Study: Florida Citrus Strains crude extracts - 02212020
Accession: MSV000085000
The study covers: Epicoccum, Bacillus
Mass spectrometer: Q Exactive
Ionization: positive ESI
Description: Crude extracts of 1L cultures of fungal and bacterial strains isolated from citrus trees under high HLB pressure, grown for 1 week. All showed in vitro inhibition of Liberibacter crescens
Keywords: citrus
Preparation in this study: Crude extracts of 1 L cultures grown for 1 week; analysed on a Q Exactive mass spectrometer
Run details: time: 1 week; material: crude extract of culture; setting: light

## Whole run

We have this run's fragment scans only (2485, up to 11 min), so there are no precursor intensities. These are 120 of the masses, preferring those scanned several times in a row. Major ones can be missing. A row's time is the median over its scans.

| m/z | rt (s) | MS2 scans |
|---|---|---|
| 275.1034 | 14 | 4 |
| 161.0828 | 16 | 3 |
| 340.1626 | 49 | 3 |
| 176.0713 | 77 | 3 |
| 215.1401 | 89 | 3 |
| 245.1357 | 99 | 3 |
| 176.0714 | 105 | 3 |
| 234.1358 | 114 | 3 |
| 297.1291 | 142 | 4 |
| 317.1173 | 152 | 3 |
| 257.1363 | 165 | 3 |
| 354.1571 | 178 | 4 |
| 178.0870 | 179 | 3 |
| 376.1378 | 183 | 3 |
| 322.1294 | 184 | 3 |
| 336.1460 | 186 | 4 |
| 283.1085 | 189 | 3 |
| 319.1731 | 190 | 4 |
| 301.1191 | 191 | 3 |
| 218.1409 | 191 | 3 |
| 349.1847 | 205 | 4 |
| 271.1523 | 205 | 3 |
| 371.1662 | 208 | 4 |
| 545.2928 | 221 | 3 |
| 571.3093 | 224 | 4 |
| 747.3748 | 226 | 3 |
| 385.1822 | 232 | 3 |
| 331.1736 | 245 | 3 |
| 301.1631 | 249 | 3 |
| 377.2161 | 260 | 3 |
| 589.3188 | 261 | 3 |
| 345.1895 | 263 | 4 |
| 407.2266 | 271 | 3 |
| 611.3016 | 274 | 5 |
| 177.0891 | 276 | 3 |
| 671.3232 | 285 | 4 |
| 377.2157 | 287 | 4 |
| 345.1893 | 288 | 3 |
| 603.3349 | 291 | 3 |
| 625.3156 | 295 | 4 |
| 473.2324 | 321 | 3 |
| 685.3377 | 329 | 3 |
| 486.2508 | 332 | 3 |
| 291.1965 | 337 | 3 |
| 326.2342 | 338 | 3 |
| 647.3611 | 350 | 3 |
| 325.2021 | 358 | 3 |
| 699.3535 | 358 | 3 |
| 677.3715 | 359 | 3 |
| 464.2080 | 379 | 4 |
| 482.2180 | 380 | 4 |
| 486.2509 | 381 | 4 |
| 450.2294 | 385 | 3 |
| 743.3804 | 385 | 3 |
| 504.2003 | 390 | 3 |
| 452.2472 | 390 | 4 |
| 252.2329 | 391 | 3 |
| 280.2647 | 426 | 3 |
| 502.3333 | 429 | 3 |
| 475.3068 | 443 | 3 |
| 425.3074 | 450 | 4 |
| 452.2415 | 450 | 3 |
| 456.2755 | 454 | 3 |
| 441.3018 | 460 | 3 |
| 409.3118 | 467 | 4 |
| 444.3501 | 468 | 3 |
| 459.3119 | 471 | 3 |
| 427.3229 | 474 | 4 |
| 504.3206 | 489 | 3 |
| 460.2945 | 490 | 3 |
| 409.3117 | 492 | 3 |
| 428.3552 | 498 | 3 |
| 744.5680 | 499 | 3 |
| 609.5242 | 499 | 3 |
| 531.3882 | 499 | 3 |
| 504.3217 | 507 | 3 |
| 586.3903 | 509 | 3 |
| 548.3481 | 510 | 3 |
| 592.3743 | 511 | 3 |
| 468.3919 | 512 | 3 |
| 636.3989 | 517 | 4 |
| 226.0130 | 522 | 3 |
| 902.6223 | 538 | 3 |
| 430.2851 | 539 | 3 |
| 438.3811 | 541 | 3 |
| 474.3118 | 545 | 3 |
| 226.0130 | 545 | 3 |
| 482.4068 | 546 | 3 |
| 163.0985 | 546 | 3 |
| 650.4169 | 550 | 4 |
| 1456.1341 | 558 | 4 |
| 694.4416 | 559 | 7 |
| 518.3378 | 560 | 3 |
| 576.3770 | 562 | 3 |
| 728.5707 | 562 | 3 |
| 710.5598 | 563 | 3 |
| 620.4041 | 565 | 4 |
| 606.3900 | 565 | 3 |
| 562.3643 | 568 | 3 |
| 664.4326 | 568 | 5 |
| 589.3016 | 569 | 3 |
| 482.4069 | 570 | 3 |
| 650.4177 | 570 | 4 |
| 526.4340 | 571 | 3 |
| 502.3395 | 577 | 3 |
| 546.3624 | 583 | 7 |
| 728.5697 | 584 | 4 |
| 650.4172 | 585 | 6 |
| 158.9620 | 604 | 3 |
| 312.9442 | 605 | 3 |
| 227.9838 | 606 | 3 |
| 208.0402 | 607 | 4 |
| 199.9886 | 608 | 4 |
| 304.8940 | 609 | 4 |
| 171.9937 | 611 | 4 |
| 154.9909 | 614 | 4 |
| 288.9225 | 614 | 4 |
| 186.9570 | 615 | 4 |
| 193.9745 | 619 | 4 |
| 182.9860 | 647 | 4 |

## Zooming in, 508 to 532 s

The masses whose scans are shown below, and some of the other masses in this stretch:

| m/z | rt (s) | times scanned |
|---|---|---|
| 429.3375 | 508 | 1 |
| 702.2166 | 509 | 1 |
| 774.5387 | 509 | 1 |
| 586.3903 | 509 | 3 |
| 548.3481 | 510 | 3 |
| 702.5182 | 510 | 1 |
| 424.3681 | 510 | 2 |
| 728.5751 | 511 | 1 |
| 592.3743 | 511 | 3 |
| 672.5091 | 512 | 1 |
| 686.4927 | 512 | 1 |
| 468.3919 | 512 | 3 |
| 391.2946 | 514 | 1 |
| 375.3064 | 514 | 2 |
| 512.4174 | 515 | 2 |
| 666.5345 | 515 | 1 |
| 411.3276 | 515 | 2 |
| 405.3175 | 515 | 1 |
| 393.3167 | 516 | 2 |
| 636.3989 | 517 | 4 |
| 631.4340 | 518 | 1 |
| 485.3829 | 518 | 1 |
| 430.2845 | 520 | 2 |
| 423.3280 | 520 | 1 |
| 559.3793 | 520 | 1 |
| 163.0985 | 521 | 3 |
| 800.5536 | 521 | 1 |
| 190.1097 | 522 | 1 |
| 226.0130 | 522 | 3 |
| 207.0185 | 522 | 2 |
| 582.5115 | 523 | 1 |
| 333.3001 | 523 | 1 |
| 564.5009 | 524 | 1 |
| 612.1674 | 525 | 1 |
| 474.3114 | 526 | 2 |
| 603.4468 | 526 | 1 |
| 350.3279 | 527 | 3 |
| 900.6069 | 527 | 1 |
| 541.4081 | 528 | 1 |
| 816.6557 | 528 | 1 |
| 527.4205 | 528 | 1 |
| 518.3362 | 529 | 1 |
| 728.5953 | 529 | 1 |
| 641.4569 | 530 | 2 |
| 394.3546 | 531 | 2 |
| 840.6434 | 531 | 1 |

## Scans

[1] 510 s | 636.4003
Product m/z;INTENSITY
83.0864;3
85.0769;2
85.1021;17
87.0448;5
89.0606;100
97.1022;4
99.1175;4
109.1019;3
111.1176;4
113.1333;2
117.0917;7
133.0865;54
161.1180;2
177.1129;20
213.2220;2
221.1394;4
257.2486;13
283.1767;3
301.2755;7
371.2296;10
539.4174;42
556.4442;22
Tentatively CCCCCCCCCCCCOCCOCCOCCOCCOCCOCCOCCOCCOS(=O)(=O)O or a related isomer (C28H58O12S, [M+NH4]+).
Assigned peaks:
- m/z 85.1021 C6H13+
- m/z 87.0448 C4H7O2+
- m/z 89.0606 C4H9O2+
- m/z 97.1022 C7H13+
- m/z 111.1176 C8H15+
- m/z 117.0917 C6H13O2+
- m/z 133.0865 C6H13O3+
- m/z 177.1129 C8H17O4+
- m/z 257.2486 C16H33O2+
- m/z 301.2755 C18H37O3+
- m/z 371.2296 C16H35O9+
- m/z 539.4174 C28H59O9+ (loss of H3NO3S)

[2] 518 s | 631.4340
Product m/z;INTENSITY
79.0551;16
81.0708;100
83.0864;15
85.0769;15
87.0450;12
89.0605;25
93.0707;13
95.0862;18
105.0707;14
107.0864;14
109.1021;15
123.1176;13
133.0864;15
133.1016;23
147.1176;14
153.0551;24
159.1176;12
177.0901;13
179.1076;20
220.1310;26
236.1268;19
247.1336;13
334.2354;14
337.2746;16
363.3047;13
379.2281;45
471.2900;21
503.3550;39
Low-mass fragments fit 159.1176 C12H15+, 147.1176 C11H15+, 133.1016 C10H13+, 133.0864 C6H13O3+, 123.1176 C9H15+, 109.1021 C8H13+, 107.0864 C8H11+, 105.0707 C8H9+, 95.0862 C7H11+, 93.0707 C7H9+, 89.0605 C4H9O2+, 87.0450 C4H7O2+, 85.0769 C4H9N2+, 83.0864 C6H11+, 81.0708 C6H9+, 79.0551 C6H7+. Possible markers: 89.0605 (polyethylene glycol unit).

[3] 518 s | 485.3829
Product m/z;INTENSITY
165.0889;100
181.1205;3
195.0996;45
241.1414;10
Tentative formulas, best first: C26H54NaO6+, score 0.14.

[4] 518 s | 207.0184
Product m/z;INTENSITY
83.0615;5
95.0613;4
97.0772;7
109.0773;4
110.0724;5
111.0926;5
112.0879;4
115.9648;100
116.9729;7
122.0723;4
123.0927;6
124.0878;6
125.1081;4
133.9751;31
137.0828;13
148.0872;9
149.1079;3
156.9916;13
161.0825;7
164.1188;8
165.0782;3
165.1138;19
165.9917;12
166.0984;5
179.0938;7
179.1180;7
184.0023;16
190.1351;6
Low-mass fragments fit 83.0615 C4H7N2+.

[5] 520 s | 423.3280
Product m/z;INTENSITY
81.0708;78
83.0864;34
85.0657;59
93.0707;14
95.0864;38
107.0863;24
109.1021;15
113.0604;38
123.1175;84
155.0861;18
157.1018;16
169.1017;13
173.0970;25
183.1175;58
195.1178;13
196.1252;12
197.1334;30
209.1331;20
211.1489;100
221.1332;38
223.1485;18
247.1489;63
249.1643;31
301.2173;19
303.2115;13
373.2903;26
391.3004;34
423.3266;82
Tentative composition C29H43O2+.
Assigned peaks:
- m/z 81.0708 C6H9+
- m/z 83.0864 C6H11+
- m/z 85.0657 C5H9O+
- m/z 93.0707 C7H9+
- m/z 95.0864 C7H11+
- m/z 107.0863 C8H11+
- m/z 109.1021 C8H13+
- m/z 113.0604 C6H9O2+
- m/z 123.1175 C9H15+
- m/z 155.0861 C12H11+
- m/z 157.1018 C12H13+
- m/z 169.1017 C13H13+
- m/z 173.0970 C12H13O+
- m/z 183.1175 C14H15+
- m/z 195.1178 C15H15+
- m/z 196.1252 C15H16+•
- m/z 197.1334 C15H17+
- m/z 209.1331 C16H17+
- m/z 211.1489 C16H19+
- m/z 221.1332 C17H17+
- m/z 223.1485 C17H19+
- m/z 249.1643 C19H21+ (loss of C10H22O2)
- m/z 301.2173 C20H29O2+ (loss of C9H14)
- m/z 373.2903 C28H37+
- m/z 391.3004 C28H39O+ (loss of CH4O)
- m/z 423.3266 C29H43O2+ (precursor)

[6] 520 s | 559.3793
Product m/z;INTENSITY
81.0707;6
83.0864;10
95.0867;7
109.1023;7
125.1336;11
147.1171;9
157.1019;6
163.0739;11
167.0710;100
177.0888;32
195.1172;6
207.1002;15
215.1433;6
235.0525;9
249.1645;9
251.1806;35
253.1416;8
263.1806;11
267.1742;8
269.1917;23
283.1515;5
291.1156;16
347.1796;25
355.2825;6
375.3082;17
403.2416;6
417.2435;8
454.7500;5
Low-mass fragments fit 157.1019 C12H13+, 147.1171 C11H15+, 125.1336 C9H17+, 109.1023 C8H13+, 95.0867 C7H11+, 83.0864 C6H11+, 81.0707 C6H9+.

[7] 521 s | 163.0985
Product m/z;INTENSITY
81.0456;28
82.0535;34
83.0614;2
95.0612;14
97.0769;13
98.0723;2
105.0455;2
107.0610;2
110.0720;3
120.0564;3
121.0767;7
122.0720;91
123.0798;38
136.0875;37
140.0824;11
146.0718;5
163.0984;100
The ion is C8H11N4+.
Assigned peaks:
- m/z 81.0456 C4H5N2+ (loss of C4H6N2)
- m/z 95.0612 C5H7N2+ (loss of C3H4N2)
- m/z 97.0769 C5H9N2+ (loss of C3H2N2)
- m/z 121.0767 C7H9N2+ (loss of CH2N2)
- m/z 122.0720 C6H8N3+ (loss of C2H3N)
- m/z 123.0798 C6H9N3+•
- m/z 136.0875 C7H10N3+ (loss of HCN)
- m/z 146.0718 C8H8N3+ (loss of NH3)
- m/z 163.0984 C8H11N4+ (precursor)

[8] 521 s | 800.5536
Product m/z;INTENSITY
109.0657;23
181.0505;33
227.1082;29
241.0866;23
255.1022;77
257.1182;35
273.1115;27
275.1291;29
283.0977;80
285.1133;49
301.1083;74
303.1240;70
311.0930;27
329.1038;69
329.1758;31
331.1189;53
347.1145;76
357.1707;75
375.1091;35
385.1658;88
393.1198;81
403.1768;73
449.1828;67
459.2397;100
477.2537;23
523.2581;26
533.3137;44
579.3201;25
Low-mass fragments fit 109.0657 C7H9O+.

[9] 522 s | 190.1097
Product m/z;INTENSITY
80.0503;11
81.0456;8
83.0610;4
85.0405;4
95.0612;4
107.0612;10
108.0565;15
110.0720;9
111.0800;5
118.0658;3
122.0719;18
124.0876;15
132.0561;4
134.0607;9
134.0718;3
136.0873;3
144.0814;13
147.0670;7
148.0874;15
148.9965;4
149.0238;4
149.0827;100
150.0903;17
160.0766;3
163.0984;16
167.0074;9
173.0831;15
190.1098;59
The ion is C9H12N5+.
Assigned peaks:
- m/z 80.0503 C5H6N+ (loss of C4H6N4)
- m/z 81.0456 C4H5N2+ (loss of C5H7N3)
- m/z 107.0612 C6H7N2+ (loss of C3H5N3)
- m/z 108.0565 C5H6N3+ (loss of C4H6N2)
- m/z 110.0720 C5H8N3+ (loss of C4H4N2)
- m/z 122.0719 C6H8N3+ (loss of C3H4N2)
- m/z 124.0876 C6H10N3+ (loss of C3H2N2)
- m/z 147.0670 C7H7N4+ (loss of C2H5N)
- m/z 148.0874 C8H10N3+ (loss of CH2N2)
- m/z 149.0827 C7H9N4+ (loss of C2H3N)
- m/z 150.0903 C7H10N4+•
- m/z 163.0984 C8H11N4+ (loss of HCN)
- m/z 173.0831 C9H9N4+ (loss of NH3)
- m/z 190.1098 C9H12N5+ (precursor)

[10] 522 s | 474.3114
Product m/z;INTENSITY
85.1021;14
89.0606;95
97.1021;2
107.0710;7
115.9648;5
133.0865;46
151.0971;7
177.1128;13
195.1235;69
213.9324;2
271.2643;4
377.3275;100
Likely formula C21H44O8S ([M+NH4]+, ion C21H48NO8S+).
Assigned peaks:
- m/z 85.1021 C6H13+
- m/z 89.0606 C4H9O2+
- m/z 107.0710 C4H11O3+
- m/z 133.0865 C6H13O3+
- m/z 151.0971 C6H15O4+
- m/z 177.1128 C8H17O4+
- m/z 195.1235 C8H19O5+
- m/z 271.2643 C17H35O2+
- m/z 377.3275 C21H45O5+ (loss of H3NO3S)
Ranked candidates for C21H44O8S [M+NH4]+:
- CCCCCCCCCCCCCOCCOCCOCCOCCOS(=O)(=O)O: 0.60
- something else: 0.40

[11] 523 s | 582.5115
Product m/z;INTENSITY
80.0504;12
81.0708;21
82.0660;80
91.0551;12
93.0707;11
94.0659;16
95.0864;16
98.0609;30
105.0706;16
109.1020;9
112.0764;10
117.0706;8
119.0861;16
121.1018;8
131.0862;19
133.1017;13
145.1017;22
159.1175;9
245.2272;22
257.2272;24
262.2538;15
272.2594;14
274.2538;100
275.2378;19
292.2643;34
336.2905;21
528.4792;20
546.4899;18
Tentative composition C35H68NO5+.
Assigned peaks:
- m/z 80.0504 C5H6N+
- m/z 81.0708 C6H9+
- m/z 82.0660 C5H8N+
- m/z 91.0551 C7H7+
- m/z 93.0707 C7H9+
- m/z 94.0659 C6H8N+
- m/z 95.0864 C7H11+
- m/z 98.0609 C5H8NO+
- m/z 105.0706 C8H9+
- m/z 109.1020 C8H13+
- m/z 112.0764 C6H10NO+
- m/z 117.0706 C9H9+
- m/z 119.0861 C9H11+
- m/z 121.1018 C9H13+
- m/z 131.0862 C10H11+
- m/z 133.1017 C10H13+
- m/z 145.1017 C11H13+
- m/z 159.1175 C12H15+
- m/z 245.2272 C18H29+
- m/z 257.2272 C19H29+
- m/z 262.2538 C18H32N+
- m/z 272.2594 C16H34NO2+
- m/z 274.2538 C19H32N+
- m/z 275.2378 C19H31O+
- m/z 292.2643 C19H34NO+
- m/z 336.2905 C21H38NO2+
- m/z 528.4792 C35H62NO2+ (loss of 3 H2O)
- m/z 546.4899 C35H64NO3+ (loss of 2 H2O)

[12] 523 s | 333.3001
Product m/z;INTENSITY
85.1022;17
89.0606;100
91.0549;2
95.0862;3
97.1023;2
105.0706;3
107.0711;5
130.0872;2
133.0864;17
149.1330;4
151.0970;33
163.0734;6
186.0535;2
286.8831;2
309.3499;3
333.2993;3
Tentatively 2-[2-(2-tridecoxyethoxy)ethoxy]ethanol, CCCCCCCCCCCCCOCCOCCOCCO or a related isomer (C19H40O4, [M+H]+). Likely class: Organooxygen compounds.
Assigned peaks:
- m/z 85.1022 C6H13+
- m/z 107.0711 C4H11O3+
- m/z 149.1330 C11H17+
- m/z 151.0970 C6H15O4+ (loss of C13H26)
- m/z 333.2993 C19H41O4+ (precursor)
Ranked candidates for C19H40O4 [M+H]+:
- 2-[2-(2-tridecoxyethoxy)ethoxy]ethanol, CCCCCCCCCCCCCOCCOCCOCCO: 0.36
- 2-[2-[2-(11-methyldodecoxy)ethoxy]ethoxy]ethanol, CC(C)CCCCCCCCCCOCCOCCOCCO: 0.04
- something else: 0.60

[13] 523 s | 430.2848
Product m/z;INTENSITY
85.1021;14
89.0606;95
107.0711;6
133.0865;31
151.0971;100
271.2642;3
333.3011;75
Tentatively 2-[2-(2-tridecoxyethoxy)ethoxy]ethyl hydrogen sulfate, CCCCCCCCCCCCCOCCOCCOCCOS(=O)(=O)O or a related isomer (C19H40O7S, [M+NH4]+).
Assigned peaks:
- m/z 85.1021 C6H13+
- m/z 89.0606 C4H9O2+
- m/z 107.0711 C4H11O3+
- m/z 133.0865 C6H13O3+
- m/z 151.0971 C6H15O4+
- m/z 333.3011 C19H41O4+ (loss of H3NO3S)

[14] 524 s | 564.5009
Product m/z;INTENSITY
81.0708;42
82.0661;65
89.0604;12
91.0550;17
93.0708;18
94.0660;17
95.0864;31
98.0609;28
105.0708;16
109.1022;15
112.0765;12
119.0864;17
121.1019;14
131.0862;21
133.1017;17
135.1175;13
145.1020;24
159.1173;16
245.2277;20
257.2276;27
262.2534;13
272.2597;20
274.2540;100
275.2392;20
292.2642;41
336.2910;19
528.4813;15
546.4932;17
The ion is C35H66NO4+.
Assigned peaks:
- m/z 81.0708 C6H9+
- m/z 82.0661 C5H8N+
- m/z 91.0550 C7H7+
- m/z 93.0708 C7H9+
- m/z 94.0660 C6H8N+
- m/z 95.0864 C7H11+
- m/z 98.0609 C5H8NO+
- m/z 105.0708 C8H9+
- m/z 109.1022 C8H13+
- m/z 112.0765 C6H10NO+
- m/z 119.0864 C9H11+
- m/z 121.1019 C9H13+
- m/z 131.0862 C10H11+
- m/z 133.1017 C10H13+
- m/z 135.1175 C10H15+
- m/z 145.1020 C11H13+
- m/z 159.1173 C12H15+
- m/z 245.2277 C18H29+
- m/z 257.2276 C19H29+
- m/z 262.2534 C18H32N+
- m/z 272.2597 C16H34NO2+
- m/z 274.2540 C19H32N+
- m/z 275.2392 C19H31O+
- m/z 292.2642 C19H34NO+
- m/z 336.2910 C21H38NO2+
- m/z 528.4813 C35H62NO2+ (loss of 2 H2O)
- m/z 546.4932 C35H64NO3+ (loss of H2O)

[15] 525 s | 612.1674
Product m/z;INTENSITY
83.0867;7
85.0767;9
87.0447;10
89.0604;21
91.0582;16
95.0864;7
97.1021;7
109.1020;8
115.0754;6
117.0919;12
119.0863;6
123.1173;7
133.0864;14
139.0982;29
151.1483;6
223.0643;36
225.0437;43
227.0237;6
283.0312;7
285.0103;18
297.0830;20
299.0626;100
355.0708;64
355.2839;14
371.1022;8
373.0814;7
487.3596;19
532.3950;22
Likely siloxane background ion. This scan alone may not settle the call.

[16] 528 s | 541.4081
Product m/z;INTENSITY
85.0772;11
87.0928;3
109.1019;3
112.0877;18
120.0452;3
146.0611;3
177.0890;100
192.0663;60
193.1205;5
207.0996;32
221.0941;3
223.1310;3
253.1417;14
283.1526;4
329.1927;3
Low-mass fragments fit 112.0877 C5H10N3+, 85.0772 C4H9N2+.

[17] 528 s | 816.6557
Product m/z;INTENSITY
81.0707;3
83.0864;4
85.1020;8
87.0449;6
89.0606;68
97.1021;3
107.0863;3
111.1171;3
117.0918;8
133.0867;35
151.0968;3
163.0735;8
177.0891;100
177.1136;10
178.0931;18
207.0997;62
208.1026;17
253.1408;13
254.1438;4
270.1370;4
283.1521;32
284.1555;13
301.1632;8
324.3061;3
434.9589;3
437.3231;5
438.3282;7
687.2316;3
Low-mass fragments fit 133.0867 C6H13O3+, 117.0918 C6H13O2+, 89.0606 C4H9O2+, 87.0449 C4H7O2+, 85.1020 C6H13+. Possible markers: 133.0867 (polyethylene glycol unit), 89.0606 (polyethylene glycol unit).

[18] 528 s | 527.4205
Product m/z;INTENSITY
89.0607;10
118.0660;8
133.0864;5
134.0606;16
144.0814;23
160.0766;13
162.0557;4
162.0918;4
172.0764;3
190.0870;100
Low-mass fragments fit 144.0814 C10H10N+, 118.0660 C8H8N+, 89.0607 C4H9O2+. Tentative formulas, best first: C26H60N2O6P+, score 0.10. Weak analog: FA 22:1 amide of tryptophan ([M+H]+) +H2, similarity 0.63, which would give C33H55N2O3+.

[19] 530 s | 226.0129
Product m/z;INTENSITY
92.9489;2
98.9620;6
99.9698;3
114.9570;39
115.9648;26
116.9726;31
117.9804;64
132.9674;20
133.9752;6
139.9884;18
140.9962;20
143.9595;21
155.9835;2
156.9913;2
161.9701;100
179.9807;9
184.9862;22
Likely inorganic or metal-containing ion.

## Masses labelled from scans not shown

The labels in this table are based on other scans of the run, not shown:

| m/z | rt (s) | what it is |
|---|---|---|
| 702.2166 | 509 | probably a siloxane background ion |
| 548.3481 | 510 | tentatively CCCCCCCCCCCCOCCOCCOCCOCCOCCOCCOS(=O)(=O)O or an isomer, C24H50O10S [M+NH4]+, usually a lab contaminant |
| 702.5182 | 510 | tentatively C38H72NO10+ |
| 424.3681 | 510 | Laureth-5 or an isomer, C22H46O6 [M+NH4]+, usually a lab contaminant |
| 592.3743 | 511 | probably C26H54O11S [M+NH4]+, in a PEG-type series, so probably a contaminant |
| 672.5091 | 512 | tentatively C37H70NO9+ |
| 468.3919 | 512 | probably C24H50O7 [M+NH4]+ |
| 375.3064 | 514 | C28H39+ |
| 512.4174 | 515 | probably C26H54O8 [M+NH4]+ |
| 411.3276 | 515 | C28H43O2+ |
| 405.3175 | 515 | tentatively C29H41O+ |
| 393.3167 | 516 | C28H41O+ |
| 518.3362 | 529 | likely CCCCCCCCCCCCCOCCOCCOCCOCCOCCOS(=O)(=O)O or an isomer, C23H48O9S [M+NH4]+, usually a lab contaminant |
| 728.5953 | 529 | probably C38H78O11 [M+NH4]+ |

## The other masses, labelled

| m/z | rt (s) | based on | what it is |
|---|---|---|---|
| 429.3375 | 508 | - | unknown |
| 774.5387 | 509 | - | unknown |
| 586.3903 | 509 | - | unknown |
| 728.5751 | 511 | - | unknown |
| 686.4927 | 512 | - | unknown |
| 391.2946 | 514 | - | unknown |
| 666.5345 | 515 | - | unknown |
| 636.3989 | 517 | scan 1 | tentatively CCCCCCCCCCCCOCCOCCOCCOCCOCCOCCOCCOCCOS(=O)(=O)O or an isomer, C28H58O12S [M+NH4]+, usually a lab contaminant |
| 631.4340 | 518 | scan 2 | unknown |
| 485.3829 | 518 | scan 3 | unknown |
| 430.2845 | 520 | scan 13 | tentatively 2-[2-(2-tridecoxyethoxy)ethoxy]ethyl hydrogen sulfate or an isomer, C19H40O7S [M+NH4]+, usually a lab contaminant |
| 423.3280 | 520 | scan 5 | tentatively C29H43O2+ |
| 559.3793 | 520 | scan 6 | unknown |
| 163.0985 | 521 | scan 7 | C8H11N4+ |
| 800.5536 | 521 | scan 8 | unknown |
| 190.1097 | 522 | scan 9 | C9H12N5+ |
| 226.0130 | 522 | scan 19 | probably an inorganic or metal-containing ion |
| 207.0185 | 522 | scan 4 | unknown |
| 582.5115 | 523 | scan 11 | tentatively C35H68NO5+ |
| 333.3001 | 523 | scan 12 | tentatively 2-[2-(2-tridecoxyethoxy)ethoxy]ethanol or an isomer, C19H40O4 [M+H]+, usually a lab contaminant |
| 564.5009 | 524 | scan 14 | C35H66NO4+ |
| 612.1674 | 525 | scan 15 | probably a siloxane background ion |
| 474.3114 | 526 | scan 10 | probably C21H44O8S [M+NH4]+, in a PEG-type series, so probably a contaminant |
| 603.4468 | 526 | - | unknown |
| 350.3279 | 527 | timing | probably [M+NH4]+ of the molecule that gives 333.3001 (tentatively 2-[2-(2-tridecoxyethoxy)ethoxy]ethanol or an isomer), usually a lab contaminant |
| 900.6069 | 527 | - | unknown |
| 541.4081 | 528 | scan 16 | unknown |
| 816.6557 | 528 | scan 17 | unknown |
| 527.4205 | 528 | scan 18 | unknown |
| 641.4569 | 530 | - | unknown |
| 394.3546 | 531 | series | likely an ethoxylated polymer, one of a series 44.026 Da apart in neutral mass |
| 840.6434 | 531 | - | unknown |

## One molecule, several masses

- At 523 s, 2 masses probably come from one molecule, tentatively 2-[2-(2-tridecoxyethoxy)ethoxy]ethanol or an isomer (C19H40O4), usually a lab contaminant: 333.3001 [M+H]+ and 350.3279 [M+NH4]+.